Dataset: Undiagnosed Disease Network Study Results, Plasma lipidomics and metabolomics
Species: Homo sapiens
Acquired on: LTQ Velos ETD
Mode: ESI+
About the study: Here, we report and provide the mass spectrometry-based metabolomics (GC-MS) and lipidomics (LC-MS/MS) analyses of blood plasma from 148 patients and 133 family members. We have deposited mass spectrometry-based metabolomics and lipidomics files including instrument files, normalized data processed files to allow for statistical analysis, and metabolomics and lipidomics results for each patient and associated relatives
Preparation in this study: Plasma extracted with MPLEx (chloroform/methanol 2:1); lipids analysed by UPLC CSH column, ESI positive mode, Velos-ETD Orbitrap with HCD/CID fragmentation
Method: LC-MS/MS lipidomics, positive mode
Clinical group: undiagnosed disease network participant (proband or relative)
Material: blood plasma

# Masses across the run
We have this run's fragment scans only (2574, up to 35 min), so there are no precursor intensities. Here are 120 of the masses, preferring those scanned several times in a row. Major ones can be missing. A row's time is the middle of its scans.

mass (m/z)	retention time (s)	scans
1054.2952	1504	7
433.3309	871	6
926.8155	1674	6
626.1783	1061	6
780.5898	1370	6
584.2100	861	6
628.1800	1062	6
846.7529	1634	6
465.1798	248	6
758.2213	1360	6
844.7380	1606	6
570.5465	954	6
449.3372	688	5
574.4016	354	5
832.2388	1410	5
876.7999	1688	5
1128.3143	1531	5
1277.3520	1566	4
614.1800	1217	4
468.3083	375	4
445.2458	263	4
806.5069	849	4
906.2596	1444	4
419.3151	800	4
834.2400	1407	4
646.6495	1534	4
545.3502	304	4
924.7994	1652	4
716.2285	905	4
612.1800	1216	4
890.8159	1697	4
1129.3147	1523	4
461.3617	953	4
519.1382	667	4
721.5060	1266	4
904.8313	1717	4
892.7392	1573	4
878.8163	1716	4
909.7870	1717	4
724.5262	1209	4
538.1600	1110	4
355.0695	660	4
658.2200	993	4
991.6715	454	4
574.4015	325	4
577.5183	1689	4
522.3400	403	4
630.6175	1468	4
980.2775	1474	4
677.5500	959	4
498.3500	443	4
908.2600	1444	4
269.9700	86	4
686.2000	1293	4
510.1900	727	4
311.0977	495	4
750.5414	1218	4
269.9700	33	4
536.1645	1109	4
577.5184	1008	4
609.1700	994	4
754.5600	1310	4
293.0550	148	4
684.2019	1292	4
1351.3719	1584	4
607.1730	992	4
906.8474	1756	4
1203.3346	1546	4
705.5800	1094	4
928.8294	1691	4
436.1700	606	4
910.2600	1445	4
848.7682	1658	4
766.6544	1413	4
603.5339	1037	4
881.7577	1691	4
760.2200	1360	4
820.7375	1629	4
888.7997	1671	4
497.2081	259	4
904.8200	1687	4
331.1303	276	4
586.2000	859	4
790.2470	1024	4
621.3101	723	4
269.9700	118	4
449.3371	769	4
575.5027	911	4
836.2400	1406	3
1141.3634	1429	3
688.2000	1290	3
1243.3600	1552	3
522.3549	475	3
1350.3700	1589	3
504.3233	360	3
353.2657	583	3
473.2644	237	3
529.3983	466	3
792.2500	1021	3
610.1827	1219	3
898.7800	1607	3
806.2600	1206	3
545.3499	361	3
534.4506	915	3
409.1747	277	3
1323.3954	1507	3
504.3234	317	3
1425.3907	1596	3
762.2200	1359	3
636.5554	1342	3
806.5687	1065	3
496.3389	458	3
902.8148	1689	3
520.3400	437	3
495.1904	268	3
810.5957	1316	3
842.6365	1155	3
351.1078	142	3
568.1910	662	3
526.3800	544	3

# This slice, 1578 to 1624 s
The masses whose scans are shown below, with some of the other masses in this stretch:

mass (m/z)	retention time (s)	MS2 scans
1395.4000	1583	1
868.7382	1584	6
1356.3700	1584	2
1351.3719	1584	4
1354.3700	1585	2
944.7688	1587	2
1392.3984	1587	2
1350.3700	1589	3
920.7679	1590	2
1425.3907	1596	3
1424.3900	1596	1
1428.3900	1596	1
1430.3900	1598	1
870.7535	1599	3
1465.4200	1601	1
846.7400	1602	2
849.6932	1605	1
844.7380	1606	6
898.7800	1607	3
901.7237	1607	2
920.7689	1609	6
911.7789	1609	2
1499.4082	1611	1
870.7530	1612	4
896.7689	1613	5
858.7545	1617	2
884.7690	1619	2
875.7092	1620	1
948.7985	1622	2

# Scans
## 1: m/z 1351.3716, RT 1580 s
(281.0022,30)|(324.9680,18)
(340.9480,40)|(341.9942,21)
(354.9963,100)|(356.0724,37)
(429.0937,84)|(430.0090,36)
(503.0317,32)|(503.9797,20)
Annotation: Likely siloxane background ion. A better scan would help confirm this. Confidence 0.93.

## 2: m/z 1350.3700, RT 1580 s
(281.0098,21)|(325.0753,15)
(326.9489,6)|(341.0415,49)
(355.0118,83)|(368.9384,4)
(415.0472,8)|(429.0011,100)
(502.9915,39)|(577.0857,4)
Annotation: Likely siloxane background ion. A better scan would help confirm this. Confidence 0.93.

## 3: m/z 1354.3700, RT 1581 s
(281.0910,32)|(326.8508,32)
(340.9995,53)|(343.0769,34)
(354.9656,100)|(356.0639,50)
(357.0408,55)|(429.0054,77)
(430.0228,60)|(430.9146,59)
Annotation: Likely siloxane background ion. A better scan would help confirm this. Confidence 0.93.

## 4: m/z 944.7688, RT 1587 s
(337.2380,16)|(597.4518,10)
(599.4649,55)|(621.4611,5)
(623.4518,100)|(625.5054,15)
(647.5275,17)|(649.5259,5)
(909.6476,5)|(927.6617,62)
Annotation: Ion formula C61H102NO6+; adduct and structure open. A better scan would help confirm this.

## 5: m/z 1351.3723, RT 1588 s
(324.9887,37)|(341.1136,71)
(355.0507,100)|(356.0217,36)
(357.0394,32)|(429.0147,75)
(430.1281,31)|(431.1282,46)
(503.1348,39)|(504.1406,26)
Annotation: Likely siloxane background ion. A better scan would help confirm this. Confidence 0.93.

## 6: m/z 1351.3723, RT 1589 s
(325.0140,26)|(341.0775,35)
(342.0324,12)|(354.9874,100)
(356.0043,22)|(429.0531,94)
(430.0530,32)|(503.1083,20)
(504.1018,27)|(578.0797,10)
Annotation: Likely siloxane background ion. A better scan would help confirm this. Confidence 0.93.

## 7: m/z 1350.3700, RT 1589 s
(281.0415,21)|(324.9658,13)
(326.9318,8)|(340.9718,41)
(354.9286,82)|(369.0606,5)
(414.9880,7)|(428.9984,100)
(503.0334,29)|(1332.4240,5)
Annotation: Likely siloxane background ion. A better scan would help confirm this. Confidence 0.93.

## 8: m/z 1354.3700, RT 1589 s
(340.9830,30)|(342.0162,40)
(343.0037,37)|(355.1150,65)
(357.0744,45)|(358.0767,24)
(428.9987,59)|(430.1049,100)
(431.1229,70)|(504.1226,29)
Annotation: Likely siloxane background ion. A better scan would help confirm this. Confidence 0.93.

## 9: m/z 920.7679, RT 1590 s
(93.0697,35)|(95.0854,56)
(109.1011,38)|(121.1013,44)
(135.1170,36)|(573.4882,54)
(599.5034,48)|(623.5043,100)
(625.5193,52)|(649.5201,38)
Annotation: Level 3: TG 56:8 | C59H98O6 | [M+NH4]+.
Fragment ions:
  93.0697 C7H9+
  95.0854 C7H11+
  109.1011 C8H13+
  121.1013 C9H13+
  135.1170 C10H15+
  573.4882 C37H65O4+
  599.5034 C39H67O4+
  623.5043 C41H67O4+
  625.5193 C41H69O4+
  649.5201 C43H69O4+

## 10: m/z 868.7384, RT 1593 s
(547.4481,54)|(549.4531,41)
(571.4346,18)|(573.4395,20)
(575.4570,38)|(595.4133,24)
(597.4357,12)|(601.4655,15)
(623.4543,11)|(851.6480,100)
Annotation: Ion formula probably C55H98NO6+. Much of the strong signal is not assigned to this ion.

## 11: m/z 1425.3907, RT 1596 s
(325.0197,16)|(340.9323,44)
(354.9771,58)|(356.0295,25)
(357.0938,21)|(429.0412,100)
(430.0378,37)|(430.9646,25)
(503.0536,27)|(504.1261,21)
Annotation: Likely siloxane background ion. A better scan would help confirm this. Confidence 0.93.

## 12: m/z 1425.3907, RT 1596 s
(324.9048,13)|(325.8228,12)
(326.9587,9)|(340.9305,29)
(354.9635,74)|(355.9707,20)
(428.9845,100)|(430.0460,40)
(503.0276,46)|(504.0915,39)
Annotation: Likely siloxane background ion. A better scan would help confirm this. Confidence 0.93.

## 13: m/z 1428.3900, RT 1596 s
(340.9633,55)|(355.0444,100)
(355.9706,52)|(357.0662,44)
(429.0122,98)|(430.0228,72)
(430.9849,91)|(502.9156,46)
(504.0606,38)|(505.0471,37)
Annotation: Likely siloxane background ion. A better scan would help confirm this. Confidence 0.93.

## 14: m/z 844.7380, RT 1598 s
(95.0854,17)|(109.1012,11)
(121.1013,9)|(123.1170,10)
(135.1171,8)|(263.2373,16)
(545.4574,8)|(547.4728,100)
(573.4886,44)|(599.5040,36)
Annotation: Level 3: TG 50:4 | C53H94O6 | [M+NH4]+.
Fragment ions:
  95.0854 C7H11+
  109.1012 C8H13+
  121.1013 C9H13+
  123.1170 C9H15+
  135.1171 C10H15+
  263.2373 C18H31O+
  545.4574 C35H61O4+
  547.4728 C35H63O4+
  573.4886 C37H65O4+
  599.5040 C39H67O4+

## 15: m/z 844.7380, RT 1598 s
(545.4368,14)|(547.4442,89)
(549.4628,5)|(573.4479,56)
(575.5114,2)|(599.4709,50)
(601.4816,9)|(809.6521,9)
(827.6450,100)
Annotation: Ion formula C53H98NO6+; adduct and structure open. A better scan would help confirm this. Much of the strong signal is not assigned to this ion.

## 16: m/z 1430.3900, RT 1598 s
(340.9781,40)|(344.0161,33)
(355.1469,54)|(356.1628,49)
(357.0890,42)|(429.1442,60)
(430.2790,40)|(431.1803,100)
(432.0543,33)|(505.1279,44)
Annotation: Likely siloxane background ion. A better scan would help confirm this. Confidence 0.86.

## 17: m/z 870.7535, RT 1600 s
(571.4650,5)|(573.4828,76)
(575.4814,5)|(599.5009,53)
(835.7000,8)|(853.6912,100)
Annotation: Ion formula C55H100NO6+; adduct and structure open.

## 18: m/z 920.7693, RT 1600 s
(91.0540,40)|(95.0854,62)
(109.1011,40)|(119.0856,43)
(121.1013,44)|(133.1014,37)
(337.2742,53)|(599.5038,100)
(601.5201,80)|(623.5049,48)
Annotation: [M+NH4]+ of TG 56:8, C59H98O6 (rule-based lipid annotation).
Fragment ions:
  91.0540 C7H7+
  95.0854 C7H11+
  109.1011 C8H13+
  119.0856 C9H11+
  121.1013 C9H13+
  133.1014 C10H13+
  337.2742 C21H37O3+
  599.5038 C39H67O4+
  601.5201 C39H69O4+
  623.5049 C41H67O4+

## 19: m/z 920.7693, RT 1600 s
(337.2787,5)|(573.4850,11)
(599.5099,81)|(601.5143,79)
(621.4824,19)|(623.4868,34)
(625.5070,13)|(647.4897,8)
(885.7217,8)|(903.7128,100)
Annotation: Ion formula C59H102NO6+; adduct and structure open.

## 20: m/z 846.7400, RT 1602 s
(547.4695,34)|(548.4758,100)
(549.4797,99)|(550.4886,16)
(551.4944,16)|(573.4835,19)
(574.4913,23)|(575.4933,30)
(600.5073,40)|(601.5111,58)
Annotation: Unknown.

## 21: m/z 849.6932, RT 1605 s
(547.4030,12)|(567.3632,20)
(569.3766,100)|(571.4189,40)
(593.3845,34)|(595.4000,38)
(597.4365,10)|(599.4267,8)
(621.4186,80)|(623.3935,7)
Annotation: Comes out with scan 14, and together they fit one molecule, C53H94O6, as [M+NH4]+ there and [M+Na]+ here. So this ion is probably C53H94NaO6+.

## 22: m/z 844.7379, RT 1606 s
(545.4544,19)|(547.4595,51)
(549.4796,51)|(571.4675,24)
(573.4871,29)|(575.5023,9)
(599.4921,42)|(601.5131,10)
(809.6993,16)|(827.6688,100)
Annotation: Ion formula C53H98NO6+; adduct and structure open.

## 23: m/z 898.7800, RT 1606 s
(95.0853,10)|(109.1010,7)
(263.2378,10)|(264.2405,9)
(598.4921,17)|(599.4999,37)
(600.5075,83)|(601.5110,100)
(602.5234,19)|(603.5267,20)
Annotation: Small ions: 109.1010 C8H13+, 95.0853 C7H11+.

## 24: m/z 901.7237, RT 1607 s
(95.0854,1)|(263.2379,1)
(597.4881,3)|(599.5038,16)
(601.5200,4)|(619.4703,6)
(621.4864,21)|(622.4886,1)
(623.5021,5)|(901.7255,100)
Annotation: Ion formula probably C57H98NaO6+.
Fragment ions:
  95.0854 C7H11+
  263.2379 C18H31O+
  597.4881 C39H65O4+
  599.5038 C39H67O4+
  601.5200 C39H69O4+
  901.7255 C57H98NaO6+ (precursor)

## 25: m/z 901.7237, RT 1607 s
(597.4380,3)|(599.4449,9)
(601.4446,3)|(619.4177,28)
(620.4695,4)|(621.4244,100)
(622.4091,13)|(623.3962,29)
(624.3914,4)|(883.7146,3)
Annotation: Ion formula C57H98NaO6+; adduct and structure open. A better scan would help confirm this. Much of the strong signal is not assigned to this ion.

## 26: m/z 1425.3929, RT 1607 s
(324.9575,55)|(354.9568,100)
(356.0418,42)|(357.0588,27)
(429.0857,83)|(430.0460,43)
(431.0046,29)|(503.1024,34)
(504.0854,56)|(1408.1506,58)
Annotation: Likely siloxane background ion. A better scan would help confirm this. Confidence 0.93.

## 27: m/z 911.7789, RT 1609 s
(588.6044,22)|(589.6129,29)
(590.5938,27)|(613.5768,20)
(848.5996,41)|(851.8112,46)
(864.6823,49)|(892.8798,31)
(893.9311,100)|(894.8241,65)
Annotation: Ion formula probably C57H103N2O6+. Another ion of the same compound would help confirm this.

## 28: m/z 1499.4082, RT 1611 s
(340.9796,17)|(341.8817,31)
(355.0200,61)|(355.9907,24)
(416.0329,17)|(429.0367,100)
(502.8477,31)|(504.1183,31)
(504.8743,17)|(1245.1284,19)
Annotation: Likely siloxane background ion. A better scan would help confirm this. Confidence 0.93.

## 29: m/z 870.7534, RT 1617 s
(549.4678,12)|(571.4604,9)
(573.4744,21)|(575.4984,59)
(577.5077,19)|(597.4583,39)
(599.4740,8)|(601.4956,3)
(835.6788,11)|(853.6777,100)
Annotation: Ion formula probably C55H100NO6+. Much of the strong signal is not assigned to this ion.

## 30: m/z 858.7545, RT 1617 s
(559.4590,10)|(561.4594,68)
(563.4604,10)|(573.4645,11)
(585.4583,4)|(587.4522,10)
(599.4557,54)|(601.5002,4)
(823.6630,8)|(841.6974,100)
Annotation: Ion formula C54H100NO6+; adduct and structure open. A better scan would help confirm this. Much of the strong signal is not assigned to this ion.

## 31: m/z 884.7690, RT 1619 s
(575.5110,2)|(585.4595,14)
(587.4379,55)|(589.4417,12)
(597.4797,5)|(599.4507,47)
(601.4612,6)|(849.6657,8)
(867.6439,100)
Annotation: Ion formula probably C56H102NO6+. A better scan would help confirm this. Much of the strong signal is not assigned to this ion.

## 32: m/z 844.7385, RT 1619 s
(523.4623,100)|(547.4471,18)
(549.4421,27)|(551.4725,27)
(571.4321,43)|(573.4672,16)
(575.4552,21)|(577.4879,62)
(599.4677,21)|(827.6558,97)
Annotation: Ion formula probably C53H98NO6+.

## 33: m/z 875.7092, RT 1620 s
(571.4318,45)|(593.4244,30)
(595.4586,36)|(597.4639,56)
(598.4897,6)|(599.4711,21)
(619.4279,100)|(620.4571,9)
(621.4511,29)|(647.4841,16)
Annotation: Ion formula C55H96NaO6+; adduct and structure open. A better scan would help confirm this.

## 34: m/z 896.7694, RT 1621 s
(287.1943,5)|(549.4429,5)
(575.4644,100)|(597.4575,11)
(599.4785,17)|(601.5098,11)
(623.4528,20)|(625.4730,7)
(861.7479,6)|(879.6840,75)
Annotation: Ion formula C57H102NO6+; adduct and structure open. A better scan would help confirm this. Much of the strong signal is not assigned to this ion.

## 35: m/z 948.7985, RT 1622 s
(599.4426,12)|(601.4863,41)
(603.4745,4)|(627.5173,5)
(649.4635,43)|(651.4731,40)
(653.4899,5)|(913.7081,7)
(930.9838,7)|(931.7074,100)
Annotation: Ion formula probably C61H106NO6+. A better scan would help confirm this. Much of the strong signal is not assigned to this ion.

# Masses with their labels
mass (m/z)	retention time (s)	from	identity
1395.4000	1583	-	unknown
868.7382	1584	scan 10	tentatively C55H98NO6+ (the spectrum may be mixed)
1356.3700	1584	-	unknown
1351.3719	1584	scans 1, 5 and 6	probably a siloxane background ion
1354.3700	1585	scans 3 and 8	probably a siloxane background ion
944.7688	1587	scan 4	probably C61H102NO6+
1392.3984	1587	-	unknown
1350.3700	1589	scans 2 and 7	probably a siloxane background ion
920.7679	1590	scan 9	TG 56:8, C59H98O6 [M+NH4]+
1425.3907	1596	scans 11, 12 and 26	probably a siloxane background ion
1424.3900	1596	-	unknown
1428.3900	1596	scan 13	probably a siloxane background ion
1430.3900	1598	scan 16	probably a siloxane background ion
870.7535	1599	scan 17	probably C55H100NO6+
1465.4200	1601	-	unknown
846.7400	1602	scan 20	unknown
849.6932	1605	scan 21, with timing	probably [M+Na]+ of the molecule that gives 844.7380 (TG 50:4)
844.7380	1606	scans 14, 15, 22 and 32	TG 50:4, C53H94O6 [M+NH4]+
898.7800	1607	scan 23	unknown
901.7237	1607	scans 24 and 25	tentatively C57H98NaO6+
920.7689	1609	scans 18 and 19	TG 56:8, C59H98O6 [M+NH4]+
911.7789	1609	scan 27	tentatively C57H103N2O6+
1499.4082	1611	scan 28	probably a siloxane background ion
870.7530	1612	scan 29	tentatively C55H100NO6+ (the spectrum may be mixed)
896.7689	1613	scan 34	probably C57H102NO6+ (the spectrum may be mixed)
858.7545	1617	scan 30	probably C54H100NO6+ (the spectrum may be mixed)
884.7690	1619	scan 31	tentatively C56H102NO6+ (the spectrum may be mixed)
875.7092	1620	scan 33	probably C55H96NaO6+
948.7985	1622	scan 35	tentatively C61H106NO6+ (the spectrum may be mixed)

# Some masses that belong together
- At 1606 s, 2 masses probably come from one molecule, TG 50:4 (C53H94O6): 844.7380 [M+NH4]+ and 849.6932 [M+Na]+.